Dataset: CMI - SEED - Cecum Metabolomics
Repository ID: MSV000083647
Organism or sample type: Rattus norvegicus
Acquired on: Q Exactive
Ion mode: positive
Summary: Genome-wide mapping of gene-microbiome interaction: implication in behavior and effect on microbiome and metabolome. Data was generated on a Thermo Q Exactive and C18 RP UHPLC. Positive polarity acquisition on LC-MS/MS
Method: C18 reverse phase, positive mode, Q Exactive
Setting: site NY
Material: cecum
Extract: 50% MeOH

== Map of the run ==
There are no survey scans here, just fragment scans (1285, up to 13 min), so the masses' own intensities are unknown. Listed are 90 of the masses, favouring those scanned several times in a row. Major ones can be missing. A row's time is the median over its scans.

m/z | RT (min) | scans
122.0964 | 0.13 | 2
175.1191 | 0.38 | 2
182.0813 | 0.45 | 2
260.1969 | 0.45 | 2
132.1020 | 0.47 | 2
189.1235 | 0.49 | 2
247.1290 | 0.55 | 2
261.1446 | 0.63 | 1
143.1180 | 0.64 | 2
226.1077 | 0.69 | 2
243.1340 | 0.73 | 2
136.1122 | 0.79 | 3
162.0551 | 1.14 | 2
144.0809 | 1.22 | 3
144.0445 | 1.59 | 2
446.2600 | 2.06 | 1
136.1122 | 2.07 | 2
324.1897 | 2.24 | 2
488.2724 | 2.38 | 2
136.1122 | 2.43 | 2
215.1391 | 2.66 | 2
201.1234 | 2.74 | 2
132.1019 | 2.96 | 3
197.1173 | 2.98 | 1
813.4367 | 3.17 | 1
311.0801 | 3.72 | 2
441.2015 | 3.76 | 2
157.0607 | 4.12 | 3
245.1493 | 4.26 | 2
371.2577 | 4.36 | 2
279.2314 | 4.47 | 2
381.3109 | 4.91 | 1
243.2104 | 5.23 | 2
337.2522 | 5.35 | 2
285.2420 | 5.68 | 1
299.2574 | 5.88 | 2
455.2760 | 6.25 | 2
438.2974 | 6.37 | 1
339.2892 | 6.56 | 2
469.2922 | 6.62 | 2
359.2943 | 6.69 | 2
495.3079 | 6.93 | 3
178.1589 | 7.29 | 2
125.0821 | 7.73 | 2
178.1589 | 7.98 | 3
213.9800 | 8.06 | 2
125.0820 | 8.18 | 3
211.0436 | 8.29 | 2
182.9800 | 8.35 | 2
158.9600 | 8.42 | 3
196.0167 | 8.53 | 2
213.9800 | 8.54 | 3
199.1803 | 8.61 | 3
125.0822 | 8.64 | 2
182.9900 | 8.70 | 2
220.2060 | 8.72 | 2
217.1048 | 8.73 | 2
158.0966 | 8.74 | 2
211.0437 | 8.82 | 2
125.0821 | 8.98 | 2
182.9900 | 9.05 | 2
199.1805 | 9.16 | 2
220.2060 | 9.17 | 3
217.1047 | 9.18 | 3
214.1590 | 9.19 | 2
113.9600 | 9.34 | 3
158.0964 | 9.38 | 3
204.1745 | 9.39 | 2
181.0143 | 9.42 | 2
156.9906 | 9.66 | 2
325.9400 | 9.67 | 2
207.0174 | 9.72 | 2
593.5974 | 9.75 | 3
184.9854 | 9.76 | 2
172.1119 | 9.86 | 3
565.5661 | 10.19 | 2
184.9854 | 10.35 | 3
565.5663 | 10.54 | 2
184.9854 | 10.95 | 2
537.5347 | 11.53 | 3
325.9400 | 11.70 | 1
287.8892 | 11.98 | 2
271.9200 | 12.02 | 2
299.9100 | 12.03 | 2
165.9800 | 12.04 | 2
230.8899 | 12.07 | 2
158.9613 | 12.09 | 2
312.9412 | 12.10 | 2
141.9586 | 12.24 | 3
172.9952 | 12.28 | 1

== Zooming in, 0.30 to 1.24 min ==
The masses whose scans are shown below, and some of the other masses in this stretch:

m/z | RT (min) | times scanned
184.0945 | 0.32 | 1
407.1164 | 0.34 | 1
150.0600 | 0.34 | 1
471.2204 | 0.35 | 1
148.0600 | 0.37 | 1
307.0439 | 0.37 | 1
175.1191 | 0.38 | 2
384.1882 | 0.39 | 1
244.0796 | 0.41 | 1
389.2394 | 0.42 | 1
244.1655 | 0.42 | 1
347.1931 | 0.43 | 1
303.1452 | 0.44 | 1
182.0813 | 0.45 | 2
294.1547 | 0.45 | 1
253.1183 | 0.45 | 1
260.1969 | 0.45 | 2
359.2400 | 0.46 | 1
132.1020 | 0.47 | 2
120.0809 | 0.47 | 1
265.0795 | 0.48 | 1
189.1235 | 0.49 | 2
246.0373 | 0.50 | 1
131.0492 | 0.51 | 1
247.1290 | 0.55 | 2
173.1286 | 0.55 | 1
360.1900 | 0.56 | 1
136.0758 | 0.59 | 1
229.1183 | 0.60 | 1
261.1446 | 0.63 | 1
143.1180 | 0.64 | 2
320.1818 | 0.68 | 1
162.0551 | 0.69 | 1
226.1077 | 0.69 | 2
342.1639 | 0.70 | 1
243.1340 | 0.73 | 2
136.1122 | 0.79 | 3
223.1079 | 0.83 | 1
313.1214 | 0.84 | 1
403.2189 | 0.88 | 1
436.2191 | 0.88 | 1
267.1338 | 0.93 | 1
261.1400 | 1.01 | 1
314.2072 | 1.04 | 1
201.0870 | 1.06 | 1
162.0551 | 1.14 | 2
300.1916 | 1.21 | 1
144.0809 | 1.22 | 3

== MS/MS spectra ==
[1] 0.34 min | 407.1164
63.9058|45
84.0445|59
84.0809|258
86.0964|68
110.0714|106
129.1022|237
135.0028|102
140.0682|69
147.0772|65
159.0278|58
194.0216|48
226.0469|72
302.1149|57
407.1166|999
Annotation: Low-mass fragments fit 129.1022 C6H13N2O+, 86.0964 C5H12N+, 84.0809 C5H10N+, 84.0445 C4H6NO+.

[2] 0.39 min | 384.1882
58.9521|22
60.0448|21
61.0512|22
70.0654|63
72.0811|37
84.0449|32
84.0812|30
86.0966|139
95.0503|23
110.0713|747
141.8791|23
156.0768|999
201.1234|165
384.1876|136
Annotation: Ion C16H26N5O6+, likely [M+H]+ of C16H25N5O6; structure open. (p = 0.93).
Possible structures for C16H25N5O6 [M+H]+ (probability):
- CC(C)C(N)C(=O)NC(CCC(=O)O)C(=O)NC(Cc1cnc[nH]1)C(=O)O 8%
- CC(C)C(NC(=O)C(N)CCC(=O)O)C(=O)NC(Cc1cnc[nH]1)C(=O)O 3%
- something else 89%
Fragment ions:
- 384.1876: precursor
- 201.1234: C9H17N2O3+
- 156.0768: C6H10N3O2+
- 110.0713: C5H8N3+
- 86.0966: C5H12N+
- 70.0654: C4H8N+

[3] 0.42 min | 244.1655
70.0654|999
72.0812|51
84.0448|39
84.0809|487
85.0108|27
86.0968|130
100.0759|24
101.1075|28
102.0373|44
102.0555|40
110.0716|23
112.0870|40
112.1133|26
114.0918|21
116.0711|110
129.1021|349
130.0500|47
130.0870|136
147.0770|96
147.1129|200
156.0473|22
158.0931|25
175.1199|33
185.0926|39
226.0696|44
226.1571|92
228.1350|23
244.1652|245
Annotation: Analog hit: Lysyl-Isoleucine | CCC(C)C(NC(=O)C(N)CCCCN)C(=O)O | [M+H]+ | delta -16.0313 | -CH4. Likely C11H21N3O3, observed as [M+H]+. Treat the relationship as a lead only.
Fragment ions:
- 244.1652: precursor
- 147.1129: C6H15N2O2+ loss of C5H7NO
- 147.0770: C5H11N2O3+ loss of C6H11N
- 130.0870: C6H12NO2+
- 130.0500: C5H8NO3+
- 129.1021: C6H13N2O+
- 116.0711: C5H10NO2+
- 102.0555: C4H8NO2+
- 101.1075: C5H13N2+
- 100.0759: C5H10NO+
- 86.0968: C5H12N+
- 84.0809: C5H10N+
- 84.0448: C4H6NO+
- 72.0812: C4H10N+
- 70.0654: C4H8N+

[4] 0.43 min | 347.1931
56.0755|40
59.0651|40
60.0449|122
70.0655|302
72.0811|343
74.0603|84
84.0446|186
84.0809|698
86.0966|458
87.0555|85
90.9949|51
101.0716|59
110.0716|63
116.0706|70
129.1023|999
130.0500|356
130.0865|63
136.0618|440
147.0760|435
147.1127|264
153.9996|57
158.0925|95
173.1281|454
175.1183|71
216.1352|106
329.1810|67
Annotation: Ion C14H27N4O6+, likely [M+H]+ of C14H26N4O6; structure open. (p = 0.95). Likely class: Polypeptides.
Fragment ions:
- 329.1810: C14H25N4O5+ loss of H2O
- 175.1183: C6H15N4O2+
- 173.1281: C8H17N2O2+
- 158.0925: C6H12N3O2+
- 147.1127: C6H15N2O2+
- 147.0760: C5H11N2O3+
- 130.0865: C6H12NO2+
- 130.0500: C5H8NO3+
- 129.1023: C6H13N2O+
- 116.0706: C5H10NO2+
- 110.0716: C5H8N3+
- 101.0716: C4H9N2O+
- 87.0555: C3H7N2O+
- 86.0966: C5H12N+
- 84.0809: C5H10N+
- 84.0446: C4H6NO+
- 74.0603: C3H8NO+
- 72.0811: C4H10N+
- 70.0655: C4H8N+
- 60.0449: C2H6NO+

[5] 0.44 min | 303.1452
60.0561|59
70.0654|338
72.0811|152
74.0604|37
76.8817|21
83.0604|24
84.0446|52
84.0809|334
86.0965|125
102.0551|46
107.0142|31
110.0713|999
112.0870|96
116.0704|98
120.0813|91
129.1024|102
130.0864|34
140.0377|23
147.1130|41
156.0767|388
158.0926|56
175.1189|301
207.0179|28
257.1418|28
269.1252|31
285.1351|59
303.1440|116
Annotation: Ion C15H19N4O3+, likely [M+H]+ of C15H18N4O3; structure open. (p = 0.90). Likely class: Carboxylic acids and derivatives.
Possible structures for C15H18N4O3 [M+H]+ (probability):
- Histidinyl-Phenylalanine, NC(Cc1cnc[nH]1)C(=O)NC(Cc1ccccc1)C(=O)O 17%
- Phe-his, NC(Cc1ccccc1)C(=O)NC(Cc1cnc[nH]1)C(=O)O 6%
- something else 77%
Fragment ions:
- 303.1440: precursor
- 285.1351: C15H17N4O2+ loss of H2O
- 158.0926: C6H12N3O2+
- 156.0767: C6H10N3O2+
- 129.1024: C6H13N2O+
- 120.0813: C8H10N+
- 116.0704: C5H10NO2+
- 112.0870: C5H10N3+
- 110.0713: C5H8N3+
- 102.0551: C4H8NO2+
- 86.0965: C5H12N+
- 84.0809: C5H10N+
- 84.0446: C4H6NO+
- 72.0811: C4H10N+
- 70.0654: C4H8N+

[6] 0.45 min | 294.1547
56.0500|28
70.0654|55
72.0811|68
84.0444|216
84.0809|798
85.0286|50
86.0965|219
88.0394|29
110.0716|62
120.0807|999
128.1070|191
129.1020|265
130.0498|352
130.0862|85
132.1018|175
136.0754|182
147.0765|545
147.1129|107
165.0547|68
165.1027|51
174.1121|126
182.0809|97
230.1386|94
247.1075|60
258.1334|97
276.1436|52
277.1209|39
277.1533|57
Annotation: Composition C12H24NO7+; not identified further. Another ion of the same compound would help confirm this. (p = 0.97).
Fragment ions:
- 276.1436: C12H22NO6+ loss of H2O
- 258.1334: C12H20NO5+ loss of 2 H2O
- 230.1386: C11H20NO4+ loss of CH2O2 + H2O
- 182.0809: C9H12NO3+
- 174.1121: C8H16NO3+
- 165.0547: C9H9O3+
- 136.0754: C8H10NO+
- 132.1018: C6H14NO2+
- 130.0862: C6H12NO2+
- 130.0498: C5H8NO3+
- 128.1070: C7H14NO+
- 120.0807: C8H10N+
- 86.0965: C5H12N+
- 85.0286: C4H5O2+
- 84.0809: C5H10N+
- 84.0444: C4H6NO+
- 72.0811: C4H10N+
- 70.0654: C4H8N+

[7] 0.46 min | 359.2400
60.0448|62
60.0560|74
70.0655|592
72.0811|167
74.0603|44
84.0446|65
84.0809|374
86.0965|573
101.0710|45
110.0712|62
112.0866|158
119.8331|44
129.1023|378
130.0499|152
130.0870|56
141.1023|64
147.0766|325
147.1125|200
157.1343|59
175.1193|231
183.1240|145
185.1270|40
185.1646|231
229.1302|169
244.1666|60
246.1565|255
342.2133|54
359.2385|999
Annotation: Ion C15H31N6O4+, likely [M+H]+ of C15H30N6O4; structure open. (p = 0.99). Likely class: Polypeptides.
Fragment ions:
- 359.2385: precursor
- 342.2133: C15H28N5O4+ loss of NH3
- 246.1565: C9H20N5O3+
- 229.1302: C9H17N4O3+
- 185.1646: C10H21N2O+
- 183.1240: C8H15N4O+
- 175.1193: C6H15N4O2+
- 157.1343: C8H17N2O+
- 147.1125: C6H15N2O2+
- 147.0766: C5H11N2O3+
- 141.1023: C7H13N2O+
- 130.0870: C6H12NO2+
- 130.0499: C5H8NO3+
- 129.1023: C6H13N2O+
- 112.0866: C5H10N3+
- 110.0712: C5H8N3+
- 101.0710: C4H9N2O+
- 86.0965: C5H12N+
- 84.0809: C5H10N+
- 84.0446: C4H6NO+
- 74.0603: C3H8NO+
- 72.0811: C4H10N+
- 70.0655: C4H8N+
- 60.0448: C2H6NO+

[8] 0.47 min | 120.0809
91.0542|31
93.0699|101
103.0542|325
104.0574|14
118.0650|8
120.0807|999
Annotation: Composition C8H10N+; not identified further. (p = 1.00).
Fragment ions:
- 120.0807: precursor
- 103.0542: C8H7+ loss of NH3
- 93.0699: C7H9+ loss of HCN
- 91.0542: C7H7+ loss of CH3N

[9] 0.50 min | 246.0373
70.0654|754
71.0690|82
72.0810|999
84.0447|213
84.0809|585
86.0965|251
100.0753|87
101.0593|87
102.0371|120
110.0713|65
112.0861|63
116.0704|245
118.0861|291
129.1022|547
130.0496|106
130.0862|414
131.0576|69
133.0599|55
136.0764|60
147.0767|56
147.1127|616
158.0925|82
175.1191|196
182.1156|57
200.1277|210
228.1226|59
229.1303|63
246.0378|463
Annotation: Low-mass fragments fit 110.0713 C5H8N3+, 84.0447 C4H6NO+.

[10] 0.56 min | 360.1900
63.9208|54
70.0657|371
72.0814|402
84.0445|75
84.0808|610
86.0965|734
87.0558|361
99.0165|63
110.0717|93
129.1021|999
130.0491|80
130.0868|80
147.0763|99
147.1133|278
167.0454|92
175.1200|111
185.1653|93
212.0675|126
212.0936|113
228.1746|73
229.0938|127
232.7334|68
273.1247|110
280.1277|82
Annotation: [M+H]+ of C14H25N5O6; a weak lead is Asn-Asn-Ile, CCC(C)C(NC(=O)C(CC(N)=O)NC(=O)C(N)CC(N)=O)C(=O)O or something close to it. (p = 0.51). Likely class: Polypeptides.
Possible structures for C14H25N5O6 [M+H]+ (probability):
- Asn-Asn-Ile, CCC(C)C(NC(=O)C(CC(N)=O)NC(=O)C(N)CC(N)=O)C(=O)O 21%
- Asn-Asn-Leu, CC(C)CC(NC(=O)C(CC(N)=O)NC(=O)C(N)CC(N)=O)C(=O)O 6%
- something else 73%
Fragment ions:
- 229.0938: C8H13N4O4+
- 212.0936: C11H10N5+
- 212.0675: C8H10N3O4+
- 185.1653: C10H21N2O+
- 167.0454: C7H7N2O3+
- 147.1133: C6H15N2O2+
- 147.0763: C5H11N2O3+
- 130.0868: C6H12NO2+
- 130.0491: C5H8NO3+
- 129.1021: C6H13N2O+
- 110.0717: C5H8N3+
- 87.0558: C3H7N2O+
- 86.0965: C5H12N+
- 84.0808: C5H10N+
- 84.0445: C4H6NO+
- 72.0814: C4H10N+
- 70.0657: C4H8N+

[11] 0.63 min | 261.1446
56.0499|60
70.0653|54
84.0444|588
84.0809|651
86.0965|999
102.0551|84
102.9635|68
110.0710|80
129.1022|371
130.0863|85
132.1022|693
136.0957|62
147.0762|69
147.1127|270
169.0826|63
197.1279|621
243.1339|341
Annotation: Ion C11H21N2O5+, likely [M+H]+ of C11H20N2O5; structure open. (p = 0.96). Likely class: Carboxylic acids and derivatives.
Possible structures for C11H20N2O5 [M+H]+ (probability):
- Glu-Leu, CC(C)CC(NC(=O)C(N)CCC(=O)O)C(=O)O 19%
- glutamylisoleucine, CCC(C)C(NC(=O)C(N)CCC(=O)O)C(=O)O 10%
- something else 71%
Fragment ions:
- 243.1339: C11H19N2O4+ loss of H2O
- 197.1279: C10H17N2O2+ loss of CH2O2 + H2O
- 169.0826: C4H13N2O5+ loss of C7H8
- 147.1127: C6H15N2O2+
- 147.0762: C5H11N2O3+
- 132.1022: C6H14NO2+
- 130.0863: C6H12NO2+
- 129.1022: C6H13N2O+
- 102.0551: C4H8NO2+
- 86.0965: C5H12N+
- 84.0809: C5H10N+
- 84.0444: C4H6NO+
- 70.0653: C4H8N+
- 56.0499: C3H6N+

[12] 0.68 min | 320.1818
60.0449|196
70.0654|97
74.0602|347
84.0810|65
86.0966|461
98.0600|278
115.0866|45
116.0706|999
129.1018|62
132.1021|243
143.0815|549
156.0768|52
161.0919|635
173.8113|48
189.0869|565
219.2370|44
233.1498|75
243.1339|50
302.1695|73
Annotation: Ion C13H26N3O6+, likely [M+H]+ of C13H25N3O6; structure open. (p = 0.98). Likely class: Carboxylic acids and derivatives.
Possible structures for C13H25N3O6 [M+H]+ (probability):
- Ser-Thr-Ile, CCC(C)C(NC(=O)C(NC(=O)C(N)CO)C(C)O)C(=O)O 11%
- Ser-Thr-Leu, CC(C)CC(NC(=O)C(NC(=O)C(N)CO)C(C)O)C(=O)O 10%
- something else 79%
Fragment ions:
- 243.1339: C11H19N2O4+ loss of C2H7NO2
- 233.1498: C10H21N2O4+ loss of C3H5NO2
- 189.0869: C7H13N2O4+
- 161.0919: C6H13N2O3+
- 156.0768: C6H10N3O2+
- 143.0815: C6H11N2O2+
- 132.1021: C6H14NO2+
- 129.1018: C6H13N2O+
- 116.0706: C5H10NO2+
- 115.0866: C5H11N2O+
- 98.0600: C5H8NO+
- 86.0966: C5H12N+
- 84.0810: C5H10N+
- 74.0602: C3H8NO+
- 70.0654: C4H8N+
- 60.0449: C2H6NO+

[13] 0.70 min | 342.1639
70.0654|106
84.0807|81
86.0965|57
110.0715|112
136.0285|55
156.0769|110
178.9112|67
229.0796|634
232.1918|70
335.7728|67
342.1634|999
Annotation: Comes out with scan 12, and the two masses fit one molecule, C13H25N3O6, as [M+H]+ there and [M+Na]+ here. That would make the ion C13H25N3NaO6+.
Fragment ions:
- 342.1634: precursor
- 229.0796: C7H14N2NaO5+
- 156.0769: C6H10N3O2+
- 110.0715: C5H8N3+
- 86.0965: C5H12N+
- 84.0807: C5H10N+
- 70.0654: C4H8N+

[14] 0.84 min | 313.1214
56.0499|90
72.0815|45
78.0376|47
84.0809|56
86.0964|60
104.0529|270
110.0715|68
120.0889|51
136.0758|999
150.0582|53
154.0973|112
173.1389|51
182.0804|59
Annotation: Ion C14H21N2O4S+, likely [M+H]+ of C14H20N2O4S; structure open. (p = 0.99). Likely class: Carboxylic acids and derivatives.
Possible structures for C14H20N2O4S [M+H]+ (probability):
- Tyr-Met, CSCCC(NC(=O)C(N)Cc1ccc(O)cc1)C(=O)O 9%
- Methionyl-tyrosine, CSCCC(N)C(=O)NC(Cc1ccc(O)cc1)C(=O)O 9%
- something else 82%
Fragment ions:
- 182.0804: C9H12NO3+
- 150.0582: C5H12NO2S+
- 136.0758: C8H10NO+
- 104.0529: C4H10NS+
- 86.0964: C5H12N+
- 84.0809: C5H10N+
- 78.0376: C2H8NS+
- 72.0815: C4H10N+
- 56.0499: C3H6N+

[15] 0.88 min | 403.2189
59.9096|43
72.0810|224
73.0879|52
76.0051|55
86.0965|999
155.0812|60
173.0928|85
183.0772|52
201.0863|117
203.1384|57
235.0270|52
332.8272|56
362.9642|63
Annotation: Ion C17H31N4O7+, likely [M+H]+ of C17H30N4O7; structure open. (p = 0.97).
Fragment ions:
- 203.1384: C9H19N2O3+
- 201.0863: C8H13N2O4+
- 183.0772: C8H11N2O3+
- 173.0928: C7H13N2O3+
- 155.0812: C7H11N2O2+
- 86.0965: C5H12N+
- 72.0810: C4H10N+

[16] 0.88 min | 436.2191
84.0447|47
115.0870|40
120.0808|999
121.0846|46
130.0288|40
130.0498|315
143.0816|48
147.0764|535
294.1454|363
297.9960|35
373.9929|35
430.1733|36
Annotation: Ion C20H30N5O6+, likely [M+H]+ of C20H29N5O6; structure open. (p = 0.96). Likely class: Polypeptides.
Possible structures for C20H29N5O6 [M+H]+ (probability):
- CC(N)C(=O)NC(C)C(=O)NC(Cc1ccccc1)C(=O)NC(CCC(N)=O)C(=O)O (in silico) 20%
- something else 80%
Fragment ions:
- 294.1454: C14H20N3O4+
- 147.0764: C5H11N2O3+
- 143.0816: C6H11N2O2+
- 130.0498: C5H8NO3+
- 120.0808: C8H10N+
- 84.0447: C4H6NO+

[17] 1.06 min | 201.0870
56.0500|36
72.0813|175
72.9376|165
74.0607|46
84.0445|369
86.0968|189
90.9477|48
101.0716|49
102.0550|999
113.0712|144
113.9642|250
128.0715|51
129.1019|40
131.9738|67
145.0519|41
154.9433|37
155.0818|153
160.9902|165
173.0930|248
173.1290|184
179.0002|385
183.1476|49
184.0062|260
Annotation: Composition C8H13N2O4+; not identified further. (p = 1.00). Likely class: Carboxylic acids and derivatives.
Fragment ions:
- 173.0930: C7H13N2O3+ loss of CO
- 155.0818: C7H11N2O2+ loss of CH2O2
- 128.0715: C6H10NO2+ loss of C2H3NO2
- 113.0712: C5H9N2O+ loss of C3H4O3
- 102.0550: C4H8NO2+ loss of C4H5NO2
- 101.0716: C4H9N2O+
- 86.0968: C5H12N+
- 84.0445: C4H6NO+
- 74.0607: C3H8NO+
- 72.0813: C4H10N+

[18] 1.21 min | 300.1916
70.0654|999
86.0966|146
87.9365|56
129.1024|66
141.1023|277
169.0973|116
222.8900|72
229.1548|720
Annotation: Ion C14H26N3O4+, likely [M+H]+ of C14H25N3O4; structure open. (p = 0.99).
Possible structures for C14H25N3O4 [M+H]+ (probability):
- Ala-Pro-Ile, CCC(C)C(NC(=O)C1CCCN1C(=O)C(C)N)C(=O)O 48%
- Ala-Pro-Leu, CC(C)CC(NC(=O)C1CCCN1C(=O)C(C)N)C(=O)O 12%
- something else 40%
Fragment ions:
- 229.1548: C11H21N2O3+ loss of C3H5NO
- 169.0973: C8H13N2O2+
- 141.1023: C7H13N2O+
- 129.1024: C6H13N2O+
- 86.0966: C5H12N+
- 70.0654: C4H8N+

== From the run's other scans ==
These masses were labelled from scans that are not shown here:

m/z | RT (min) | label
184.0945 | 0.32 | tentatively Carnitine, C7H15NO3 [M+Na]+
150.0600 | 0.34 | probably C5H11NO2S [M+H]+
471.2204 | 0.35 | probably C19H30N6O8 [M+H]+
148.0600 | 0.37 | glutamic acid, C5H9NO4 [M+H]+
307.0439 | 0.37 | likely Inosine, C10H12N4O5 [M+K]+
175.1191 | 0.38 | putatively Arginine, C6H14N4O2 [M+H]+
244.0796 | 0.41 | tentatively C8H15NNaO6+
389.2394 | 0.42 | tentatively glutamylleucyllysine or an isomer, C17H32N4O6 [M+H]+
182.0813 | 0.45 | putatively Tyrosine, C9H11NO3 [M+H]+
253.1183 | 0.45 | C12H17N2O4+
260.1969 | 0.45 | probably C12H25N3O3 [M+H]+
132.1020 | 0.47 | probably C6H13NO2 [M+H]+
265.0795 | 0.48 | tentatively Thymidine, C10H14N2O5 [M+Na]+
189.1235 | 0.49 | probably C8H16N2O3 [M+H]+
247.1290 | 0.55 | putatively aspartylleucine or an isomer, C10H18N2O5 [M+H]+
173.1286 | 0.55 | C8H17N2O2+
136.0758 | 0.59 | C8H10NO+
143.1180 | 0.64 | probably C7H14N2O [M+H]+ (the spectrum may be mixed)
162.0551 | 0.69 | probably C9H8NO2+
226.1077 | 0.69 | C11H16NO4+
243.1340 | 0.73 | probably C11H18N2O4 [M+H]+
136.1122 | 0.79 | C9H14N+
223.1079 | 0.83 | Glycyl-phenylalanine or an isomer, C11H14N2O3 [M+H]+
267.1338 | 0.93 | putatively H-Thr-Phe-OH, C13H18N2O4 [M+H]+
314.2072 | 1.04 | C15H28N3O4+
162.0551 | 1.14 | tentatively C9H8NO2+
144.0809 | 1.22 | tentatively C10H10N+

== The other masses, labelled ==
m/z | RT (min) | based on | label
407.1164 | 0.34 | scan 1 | unlabelled
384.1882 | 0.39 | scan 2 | probably C16H25N5O6 [M+H]+
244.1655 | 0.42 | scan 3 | probably C11H21N3O3 [M+H]+
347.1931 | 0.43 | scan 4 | probably C14H26N4O6 [M+H]+
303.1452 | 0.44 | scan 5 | probably C15H18N4O3 [M+H]+
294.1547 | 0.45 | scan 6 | probably C12H24NO7+
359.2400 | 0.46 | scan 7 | probably C15H30N6O4 [M+H]+
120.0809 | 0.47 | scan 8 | C8H10N+
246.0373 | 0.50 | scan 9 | unlabelled
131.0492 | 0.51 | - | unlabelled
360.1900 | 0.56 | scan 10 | tentatively Asn-Asn-Ile or an isomer, C14H25N5O6 [M+H]+
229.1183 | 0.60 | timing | probably [M+H-H2O]+ of the molecule that gives 247.1290 (putatively aspartylleucine or an isomer)
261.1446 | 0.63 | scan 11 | probably C11H20N2O5 [M+H]+
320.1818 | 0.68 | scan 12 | probably C13H25N3O6 [M+H]+
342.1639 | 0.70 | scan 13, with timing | probably [M+Na]+ of the molecule that gives 320.1818 (C13H25N3O6)
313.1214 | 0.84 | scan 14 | probably C14H20N2O4S [M+H]+
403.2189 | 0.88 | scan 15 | probably C17H30N4O7 [M+H]+
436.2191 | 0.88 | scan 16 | probably C20H29N5O6 [M+H]+
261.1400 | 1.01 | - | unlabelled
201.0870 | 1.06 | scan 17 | C8H13N2O4+
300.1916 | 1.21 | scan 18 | probably C14H25N3O4 [M+H]+

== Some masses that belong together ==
- At 0.55 min, 2 masses probably come from one molecule, putatively aspartylleucine or an isomer (C10H18N2O5): 247.1290 [M+H]+ and 229.1183 [M+H-H2O]+.
- At 0.68 min, 2 masses probably come from one molecule, C13H25N3O6: 320.1818 [M+H]+ and 342.1639 [M+Na]+.